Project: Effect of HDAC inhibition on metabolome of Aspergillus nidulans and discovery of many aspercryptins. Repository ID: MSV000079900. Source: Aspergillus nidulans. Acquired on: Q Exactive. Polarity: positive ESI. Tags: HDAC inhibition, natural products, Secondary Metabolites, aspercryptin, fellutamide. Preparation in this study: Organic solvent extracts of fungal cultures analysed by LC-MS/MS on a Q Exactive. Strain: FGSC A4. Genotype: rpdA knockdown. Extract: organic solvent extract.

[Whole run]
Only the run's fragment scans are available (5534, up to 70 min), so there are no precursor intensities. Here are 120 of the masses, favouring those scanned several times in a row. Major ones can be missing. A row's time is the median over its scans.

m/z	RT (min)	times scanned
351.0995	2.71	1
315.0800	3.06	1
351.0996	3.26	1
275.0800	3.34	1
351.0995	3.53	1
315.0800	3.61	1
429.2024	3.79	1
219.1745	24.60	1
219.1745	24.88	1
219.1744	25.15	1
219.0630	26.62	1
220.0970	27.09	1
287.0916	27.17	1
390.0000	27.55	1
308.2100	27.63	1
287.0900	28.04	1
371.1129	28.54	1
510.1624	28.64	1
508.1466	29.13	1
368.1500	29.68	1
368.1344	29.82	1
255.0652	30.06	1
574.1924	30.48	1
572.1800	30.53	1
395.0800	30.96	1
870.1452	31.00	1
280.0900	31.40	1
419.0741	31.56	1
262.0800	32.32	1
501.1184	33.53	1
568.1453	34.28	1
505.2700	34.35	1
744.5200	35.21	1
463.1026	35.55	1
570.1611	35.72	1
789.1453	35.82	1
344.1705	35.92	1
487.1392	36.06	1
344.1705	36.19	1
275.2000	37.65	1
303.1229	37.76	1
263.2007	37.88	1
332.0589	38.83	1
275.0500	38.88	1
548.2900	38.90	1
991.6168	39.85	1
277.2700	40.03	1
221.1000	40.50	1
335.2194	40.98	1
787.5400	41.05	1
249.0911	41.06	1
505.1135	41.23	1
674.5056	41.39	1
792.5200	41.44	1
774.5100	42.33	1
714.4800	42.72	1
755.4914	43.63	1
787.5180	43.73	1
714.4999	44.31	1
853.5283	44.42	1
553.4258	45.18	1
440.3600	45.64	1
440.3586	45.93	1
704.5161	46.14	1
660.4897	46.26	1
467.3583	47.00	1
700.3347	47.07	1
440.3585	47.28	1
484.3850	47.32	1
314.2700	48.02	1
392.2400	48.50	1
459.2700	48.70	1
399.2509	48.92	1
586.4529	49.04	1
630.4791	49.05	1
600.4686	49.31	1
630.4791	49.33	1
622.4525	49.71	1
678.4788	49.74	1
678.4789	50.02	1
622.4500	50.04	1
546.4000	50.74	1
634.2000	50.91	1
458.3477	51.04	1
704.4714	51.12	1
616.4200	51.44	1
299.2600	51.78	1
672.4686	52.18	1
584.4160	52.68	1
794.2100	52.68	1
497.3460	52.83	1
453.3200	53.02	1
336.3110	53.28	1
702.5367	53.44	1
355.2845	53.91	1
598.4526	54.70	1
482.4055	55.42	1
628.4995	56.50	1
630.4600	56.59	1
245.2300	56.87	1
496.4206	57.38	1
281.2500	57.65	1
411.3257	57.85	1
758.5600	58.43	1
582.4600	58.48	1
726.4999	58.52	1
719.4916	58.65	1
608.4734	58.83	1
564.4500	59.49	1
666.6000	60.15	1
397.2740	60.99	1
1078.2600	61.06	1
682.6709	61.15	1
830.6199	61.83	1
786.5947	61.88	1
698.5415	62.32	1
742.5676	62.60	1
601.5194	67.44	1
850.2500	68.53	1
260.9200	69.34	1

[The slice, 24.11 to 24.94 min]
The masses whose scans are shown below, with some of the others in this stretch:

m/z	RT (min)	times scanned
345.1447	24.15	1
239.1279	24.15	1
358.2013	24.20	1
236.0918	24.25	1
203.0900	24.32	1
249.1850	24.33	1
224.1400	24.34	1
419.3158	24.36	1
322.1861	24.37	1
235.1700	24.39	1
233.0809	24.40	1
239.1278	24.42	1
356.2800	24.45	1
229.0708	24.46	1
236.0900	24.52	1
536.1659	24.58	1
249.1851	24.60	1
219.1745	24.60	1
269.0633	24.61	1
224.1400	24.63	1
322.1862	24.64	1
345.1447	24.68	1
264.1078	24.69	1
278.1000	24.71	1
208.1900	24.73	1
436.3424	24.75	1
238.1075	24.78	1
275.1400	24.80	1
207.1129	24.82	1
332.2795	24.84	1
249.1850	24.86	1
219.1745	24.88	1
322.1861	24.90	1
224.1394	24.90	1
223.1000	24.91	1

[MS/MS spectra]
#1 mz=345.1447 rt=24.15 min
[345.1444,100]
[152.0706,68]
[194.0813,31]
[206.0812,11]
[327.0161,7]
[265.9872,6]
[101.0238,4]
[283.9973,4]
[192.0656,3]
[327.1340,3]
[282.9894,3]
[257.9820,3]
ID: The ion is C18H21N2O5+. Confidence 0.99.
Peaks:
345.1444 = C18H21N2O5+ (precursor)
327.1340 = C18H19N2O4+
206.0812 = C11H12NO3+
194.0813 = C10H12NO3+
192.0656 = C10H10NO3+
152.0706 = C8H10NO2+
101.0238 = C4H5O3+

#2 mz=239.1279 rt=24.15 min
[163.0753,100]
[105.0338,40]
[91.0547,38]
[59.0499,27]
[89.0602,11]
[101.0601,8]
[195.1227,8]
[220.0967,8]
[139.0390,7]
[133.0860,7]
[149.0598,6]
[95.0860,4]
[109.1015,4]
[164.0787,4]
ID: C13H19O4+; most likely C13H18O4 as [M+H]+. No structure assigned. Confidence 0.99. Class: Benzene and substituted derivatives.
Peaks:
163.0753 = C10H11O2+
149.0598 = C9H9O2+
139.0390 = C7H7O3+
133.0860 = C6H13O3+
109.1015 = C8H13+
105.0338 = C7H5O+
101.0601 = C5H9O2+
95.0860 = C7H11+
91.0547 = C7H7+
89.0602 = C4H9O2+
59.0499 = C3H7O+

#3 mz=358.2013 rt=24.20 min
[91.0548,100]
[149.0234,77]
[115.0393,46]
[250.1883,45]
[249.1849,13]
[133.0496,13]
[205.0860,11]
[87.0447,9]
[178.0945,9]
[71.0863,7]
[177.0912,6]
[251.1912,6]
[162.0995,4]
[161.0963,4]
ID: C21H28NO4+; most likely C21H24O4 as [M+NH4]+. No structure assigned. Confidence 0.86.
Peaks:
249.1849 = C16H25O2+
205.0860 = C12H13O3+
177.0912 = C11H13O2+
161.0963 = C11H13O+
149.0234 = C8H5O3+
133.0496 = C5H9O4+
115.0393 = C5H7O3+
91.0548 = C7H7+
87.0447 = C4H7O2+
71.0863 = C5H11+

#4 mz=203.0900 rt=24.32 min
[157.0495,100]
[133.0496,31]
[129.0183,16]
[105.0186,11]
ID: Losses from the precursor: C2H6O to 157.0495. Small ions: 105.0186 C3H5O4+.

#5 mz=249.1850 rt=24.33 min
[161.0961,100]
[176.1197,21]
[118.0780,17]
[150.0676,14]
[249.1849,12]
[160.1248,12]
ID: The ion is C16H25O2+. Confidence 0.98.
Peaks:
249.1849 = C16H25O2+ (precursor)
176.1197 = C12H16O+•
161.0961 = C11H13O+
160.1248 = C12H16+•
150.0676 = C9H10O2+•
118.0780 = C9H10+•

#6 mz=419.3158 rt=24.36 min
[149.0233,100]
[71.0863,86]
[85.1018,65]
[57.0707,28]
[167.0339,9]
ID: The ion is C26H43O4+. Confidence 1.00. Class: Benzene and substituted derivatives.
Peaks:
167.0339 = C8H7O4+
149.0233 = C8H5O3+
85.1018 = C6H13+
71.0863 = C5H11+
57.0707 = C4H9+

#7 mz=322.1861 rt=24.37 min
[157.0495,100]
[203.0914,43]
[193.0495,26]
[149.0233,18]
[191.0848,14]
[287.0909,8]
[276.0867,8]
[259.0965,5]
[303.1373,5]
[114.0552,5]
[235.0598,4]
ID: C14H28NO7+; most likely C14H24O7 as [M+NH4]+. No structure assigned. Confidence 0.94.
Peaks:
203.0914 = C9H15O5+
157.0495 = C7H9O4+
149.0233 = C8H5O3+

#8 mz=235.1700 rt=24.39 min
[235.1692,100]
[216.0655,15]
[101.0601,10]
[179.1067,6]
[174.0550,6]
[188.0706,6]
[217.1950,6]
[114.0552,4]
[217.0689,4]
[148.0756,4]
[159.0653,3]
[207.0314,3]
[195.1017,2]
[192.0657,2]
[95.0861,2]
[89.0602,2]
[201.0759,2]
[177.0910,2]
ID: Ion formula probably C15H23O2+. A better scan would help confirm this.

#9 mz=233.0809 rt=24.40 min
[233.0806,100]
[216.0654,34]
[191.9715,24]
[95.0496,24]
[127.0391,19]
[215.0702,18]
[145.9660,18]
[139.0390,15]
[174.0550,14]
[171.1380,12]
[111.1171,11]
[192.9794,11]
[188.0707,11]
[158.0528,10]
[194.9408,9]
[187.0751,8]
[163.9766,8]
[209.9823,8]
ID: The ion is C13H13O4+.

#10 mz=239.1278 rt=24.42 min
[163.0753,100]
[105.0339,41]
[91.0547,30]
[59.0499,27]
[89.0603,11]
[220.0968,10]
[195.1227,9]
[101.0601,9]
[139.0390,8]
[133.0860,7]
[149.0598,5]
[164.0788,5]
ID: C13H19O4+; most likely C13H18O4 as [M+H]+. No structure assigned. Confidence 0.99.
Peaks:
163.0753 = C10H11O2+
149.0598 = C9H9O2+
139.0390 = C7H7O3+
133.0860 = C6H13O3+
105.0339 = C7H5O+
101.0601 = C5H9O2+
91.0547 = C7H7+
89.0603 = C4H9O2+
59.0499 = C3H7O+

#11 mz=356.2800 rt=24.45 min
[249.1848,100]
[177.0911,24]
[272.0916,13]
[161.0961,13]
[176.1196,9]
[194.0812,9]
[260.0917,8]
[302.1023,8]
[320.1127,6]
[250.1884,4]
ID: C20H38NO4+; most likely C20H34O4 as [M+NH4]+. No structure assigned. Much of the strong signal is not assigned to this ion.

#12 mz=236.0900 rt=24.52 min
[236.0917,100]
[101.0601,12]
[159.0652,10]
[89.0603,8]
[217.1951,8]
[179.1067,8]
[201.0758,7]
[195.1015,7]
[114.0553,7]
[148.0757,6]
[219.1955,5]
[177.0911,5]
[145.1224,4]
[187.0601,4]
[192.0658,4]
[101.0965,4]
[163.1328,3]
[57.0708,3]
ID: Small ions: 114.0553 C5H8NO2+, 101.0965 C6H13O+, 101.0601 C5H9O2+, 89.0603 C4H9O2+, 57.0708 C4H9+. Often a marker: 89.0603 (polyethylene glycol unit); isomers are possible.

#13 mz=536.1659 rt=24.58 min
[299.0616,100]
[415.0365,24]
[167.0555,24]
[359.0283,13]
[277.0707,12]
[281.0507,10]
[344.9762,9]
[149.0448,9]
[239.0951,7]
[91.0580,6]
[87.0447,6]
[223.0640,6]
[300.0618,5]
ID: Likely siloxane background ion. Confidence 0.95.

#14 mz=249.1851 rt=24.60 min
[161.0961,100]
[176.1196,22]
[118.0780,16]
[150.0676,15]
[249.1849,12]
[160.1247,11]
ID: The ion is C16H25O2+. Confidence 0.98.
Peaks:
249.1849 = C16H25O2+ (precursor)
176.1196 = C12H16O+•
161.0961 = C11H13O+
160.1247 = C12H16+•
150.0676 = C9H10O2+•
118.0780 = C9H10+•

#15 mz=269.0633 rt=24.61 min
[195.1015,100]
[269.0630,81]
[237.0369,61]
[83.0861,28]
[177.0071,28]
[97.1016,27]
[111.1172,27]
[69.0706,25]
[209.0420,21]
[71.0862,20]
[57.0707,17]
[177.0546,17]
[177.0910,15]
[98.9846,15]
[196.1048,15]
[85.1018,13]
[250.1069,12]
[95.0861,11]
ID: Reads as calcium adduct ion (CaC10H17N2O2S+). Confidence 0.52.

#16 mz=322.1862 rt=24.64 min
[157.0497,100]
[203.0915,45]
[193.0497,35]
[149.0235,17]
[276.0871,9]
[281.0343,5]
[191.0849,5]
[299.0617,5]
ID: C14H28NO7+; most likely C14H24O7 as [M+NH4]+. No structure assigned. Confidence 0.95.
Peaks:
203.0915 = C9H15O5+
157.0497 = C7H9O4+
149.0235 = C8H5O3+

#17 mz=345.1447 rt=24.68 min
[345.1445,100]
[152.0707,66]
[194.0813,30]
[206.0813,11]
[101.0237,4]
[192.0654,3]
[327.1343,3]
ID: The ion is C18H21N2O5+. Confidence 0.99.
Peaks:
345.1445 = C18H21N2O5+ (precursor)
327.1343 = C18H19N2O4+
206.0813 = C11H12NO3+
194.0813 = C10H12NO3+
192.0654 = C10H10NO3+
152.0707 = C8H10NO2+
101.0237 = C4H5O3+

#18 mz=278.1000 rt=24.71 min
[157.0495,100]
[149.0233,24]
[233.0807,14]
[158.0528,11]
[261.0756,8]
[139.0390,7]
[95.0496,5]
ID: Candidate ion formulas, none certain: C12H17NNaO5+ 0.10.

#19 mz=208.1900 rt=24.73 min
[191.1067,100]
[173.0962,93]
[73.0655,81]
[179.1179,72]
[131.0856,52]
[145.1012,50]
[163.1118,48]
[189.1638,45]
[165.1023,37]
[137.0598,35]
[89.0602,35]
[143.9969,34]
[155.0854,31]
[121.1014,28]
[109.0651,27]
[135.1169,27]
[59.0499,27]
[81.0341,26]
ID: Ion formula probably C10H26NO3+. A better scan would help confirm this.

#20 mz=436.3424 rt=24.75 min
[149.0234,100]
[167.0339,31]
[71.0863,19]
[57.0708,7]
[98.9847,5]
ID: C26H46NO4+; most likely C26H42O4 as [M+NH4]+. No structure assigned. Confidence 0.93. Class: Benzene and substituted derivatives.
Peaks:
167.0339 = C8H7O4+
149.0234 = C8H5O3+
71.0863 = C5H11+
57.0708 = C4H9+
Possible structures for C26H42O4 [M+NH4]+ (probability):
Dinonyl phthalate, CCCCCCCCCOC(=O)c1ccccc1C(=O)OCCCCCCCCC 0.11
Octyl decyl phthalate, CCCCCCCCCCOC(=O)c1ccccc1C(=O)OCCCCCCCC 0.05
1-O-heptyl 2-O-undecyl benzene-1,2-dicarboxylate, CCCCCCCCCCCOC(=O)c1ccccc1C(=O)OCCCCCCC 0.04
bis(2-ethylheptyl) benzene-1,2-dicarboxylate, CCCCCC(CC)COC(=O)c1ccccc1C(=O)OCC(CC)CCCCC 0.03
none of these 0.77

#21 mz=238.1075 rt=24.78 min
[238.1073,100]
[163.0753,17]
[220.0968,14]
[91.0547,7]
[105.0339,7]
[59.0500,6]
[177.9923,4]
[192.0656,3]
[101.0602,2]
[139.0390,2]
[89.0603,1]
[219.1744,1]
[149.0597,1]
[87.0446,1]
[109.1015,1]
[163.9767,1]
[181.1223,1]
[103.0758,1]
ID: The ion is C12H16NO4+. Confidence 1.00.
Peaks:
238.1073 = C12H16NO4+ (precursor)
220.0968 = C12H14NO3+
192.0656 = C10H10NO3+
163.0753 = C10H11O2+
149.0597 = C9H9O2+
139.0390 = C7H7O3+
109.1015 = C8H13+
105.0339 = C7H5O+
103.0758 = C5H11O2+
101.0602 = C5H9O2+
91.0547 = C7H7+
89.0603 = C4H9O2+
87.0446 = C4H7O2+
59.0500 = C3H7O+

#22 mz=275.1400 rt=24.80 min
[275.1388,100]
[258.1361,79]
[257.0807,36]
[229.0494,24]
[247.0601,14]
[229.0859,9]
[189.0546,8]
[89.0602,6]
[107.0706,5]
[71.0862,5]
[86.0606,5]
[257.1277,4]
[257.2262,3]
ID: Reads as calcium adduct ion (CaC9H23N4O3+). Confidence 0.54.

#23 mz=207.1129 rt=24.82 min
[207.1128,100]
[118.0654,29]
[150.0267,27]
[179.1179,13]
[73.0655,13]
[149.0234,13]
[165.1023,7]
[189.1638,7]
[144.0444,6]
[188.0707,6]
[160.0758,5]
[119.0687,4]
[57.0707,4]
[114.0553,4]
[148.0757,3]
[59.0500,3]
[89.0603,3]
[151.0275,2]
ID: Ion formula probably C11H15N2O2+. Confidence 0.82.
Peaks:
207.1128 = C11H15N2O2+ (precursor)
179.1179 = C10H15N2O+
165.1023 = C9H13N2O+
160.0758 = C10H10NO+
148.0757 = C9H10NO+
144.0444 = C9H6NO+
118.0654 = C8H8N+
114.0553 = C5H8NO2+
73.0655 = C4H9O+
59.0500 = C3H7O+
57.0707 = C4H9+

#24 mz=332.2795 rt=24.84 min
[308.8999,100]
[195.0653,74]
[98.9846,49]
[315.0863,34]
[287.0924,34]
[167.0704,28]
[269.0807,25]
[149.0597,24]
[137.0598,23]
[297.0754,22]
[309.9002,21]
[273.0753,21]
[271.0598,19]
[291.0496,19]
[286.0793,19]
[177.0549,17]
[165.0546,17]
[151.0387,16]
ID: Ion formula probably C18H38NO4+. The call may need more than this one scan. Much of the strong signal is not assigned to this ion.

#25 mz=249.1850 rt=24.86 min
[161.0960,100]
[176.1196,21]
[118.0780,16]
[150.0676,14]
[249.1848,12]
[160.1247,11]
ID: The ion is C16H25O2+. Confidence 0.98.
Peaks:
249.1848 = C16H25O2+ (precursor)
176.1196 = C12H16O+•
161.0960 = C11H13O+
160.1247 = C12H16+•
150.0676 = C9H10O2+•
118.0780 = C9H10+•

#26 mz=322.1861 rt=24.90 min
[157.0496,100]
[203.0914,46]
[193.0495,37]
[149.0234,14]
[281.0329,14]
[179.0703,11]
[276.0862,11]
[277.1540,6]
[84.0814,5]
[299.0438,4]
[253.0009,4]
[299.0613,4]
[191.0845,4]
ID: C14H28NO7+; most likely C14H24O7 as [M+NH4]+. No structure assigned. Confidence 0.94.
Peaks:
203.0914 = C9H15O5+
157.0496 = C7H9O4+
149.0234 = C8H5O3+

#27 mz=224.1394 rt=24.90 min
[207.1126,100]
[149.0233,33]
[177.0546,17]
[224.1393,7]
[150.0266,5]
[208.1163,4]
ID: Ion formula probably C11H18N3O2+. This ion alone may not settle the call. Confidence 0.75.
Peaks:
224.1393 = C11H18N3O2+ (precursor)
207.1126 = C11H15N2O2+

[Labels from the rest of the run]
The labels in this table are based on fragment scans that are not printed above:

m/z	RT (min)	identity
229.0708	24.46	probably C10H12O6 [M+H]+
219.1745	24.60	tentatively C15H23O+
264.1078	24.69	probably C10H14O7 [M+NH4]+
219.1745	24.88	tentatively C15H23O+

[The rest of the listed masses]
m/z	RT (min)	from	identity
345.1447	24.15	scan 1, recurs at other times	C18H21N2O5+ (perhaps background, or a peak's tail)
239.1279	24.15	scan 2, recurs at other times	probably C13H18O4 [M+H]+ (perhaps background, or a peak's tail)
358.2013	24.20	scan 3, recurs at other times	probably C21H24O4 [M+NH4]+ (perhaps background, or a peak's tail)
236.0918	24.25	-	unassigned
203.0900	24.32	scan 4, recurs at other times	unassigned (perhaps background, or a peak's tail)
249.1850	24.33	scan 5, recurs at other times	C16H25O2+ (perhaps background, or a peak's tail)
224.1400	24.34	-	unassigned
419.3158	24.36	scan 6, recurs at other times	C26H43O4+ (perhaps background, or a peak's tail)
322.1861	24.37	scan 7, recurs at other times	probably C14H24O7 [M+NH4]+ (perhaps background, or a peak's tail)
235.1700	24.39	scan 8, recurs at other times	tentatively C15H23O2+ (perhaps background, or a peak's tail)
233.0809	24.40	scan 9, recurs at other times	probably C13H13O4+ (perhaps background, or a peak's tail)
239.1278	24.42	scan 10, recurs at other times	probably C13H18O4 [M+H]+ (perhaps background, or a peak's tail)
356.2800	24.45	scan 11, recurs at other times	probably C20H34O4 [M+NH4]+ (the spectrum may be mixed) (perhaps background, or a peak's tail)
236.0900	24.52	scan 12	unassigned
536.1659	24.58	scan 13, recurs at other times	probably a siloxane background ion (perhaps background, or a peak's tail)
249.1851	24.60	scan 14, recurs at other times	C16H25O2+ (perhaps background, or a peak's tail)
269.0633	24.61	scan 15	probably a calcium adduct ion
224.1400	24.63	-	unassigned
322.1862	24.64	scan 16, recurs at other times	probably C14H24O7 [M+NH4]+ (perhaps background, or a peak's tail)
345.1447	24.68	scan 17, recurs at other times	C18H21N2O5+ (perhaps background, or a peak's tail)
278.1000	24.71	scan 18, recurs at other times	unassigned (perhaps background, or a peak's tail)
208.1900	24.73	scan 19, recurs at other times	tentatively C10H26NO3+ (perhaps background, or a peak's tail)
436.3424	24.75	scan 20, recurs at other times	probably C26H42O4 [M+NH4]+ (perhaps background, or a peak's tail)
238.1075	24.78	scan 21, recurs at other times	C12H16NO4+ (perhaps background, or a peak's tail)
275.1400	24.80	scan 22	probably a calcium adduct ion
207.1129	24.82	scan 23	tentatively C11H15N2O2+
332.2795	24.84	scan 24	tentatively C18H38NO4+ (the spectrum may be mixed)
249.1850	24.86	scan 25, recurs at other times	C16H25O2+ (perhaps background, or a peak's tail)
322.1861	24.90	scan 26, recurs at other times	probably C14H24O7 [M+NH4]+ (perhaps background, or a peak's tail)
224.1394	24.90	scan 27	tentatively C11H18N3O2+
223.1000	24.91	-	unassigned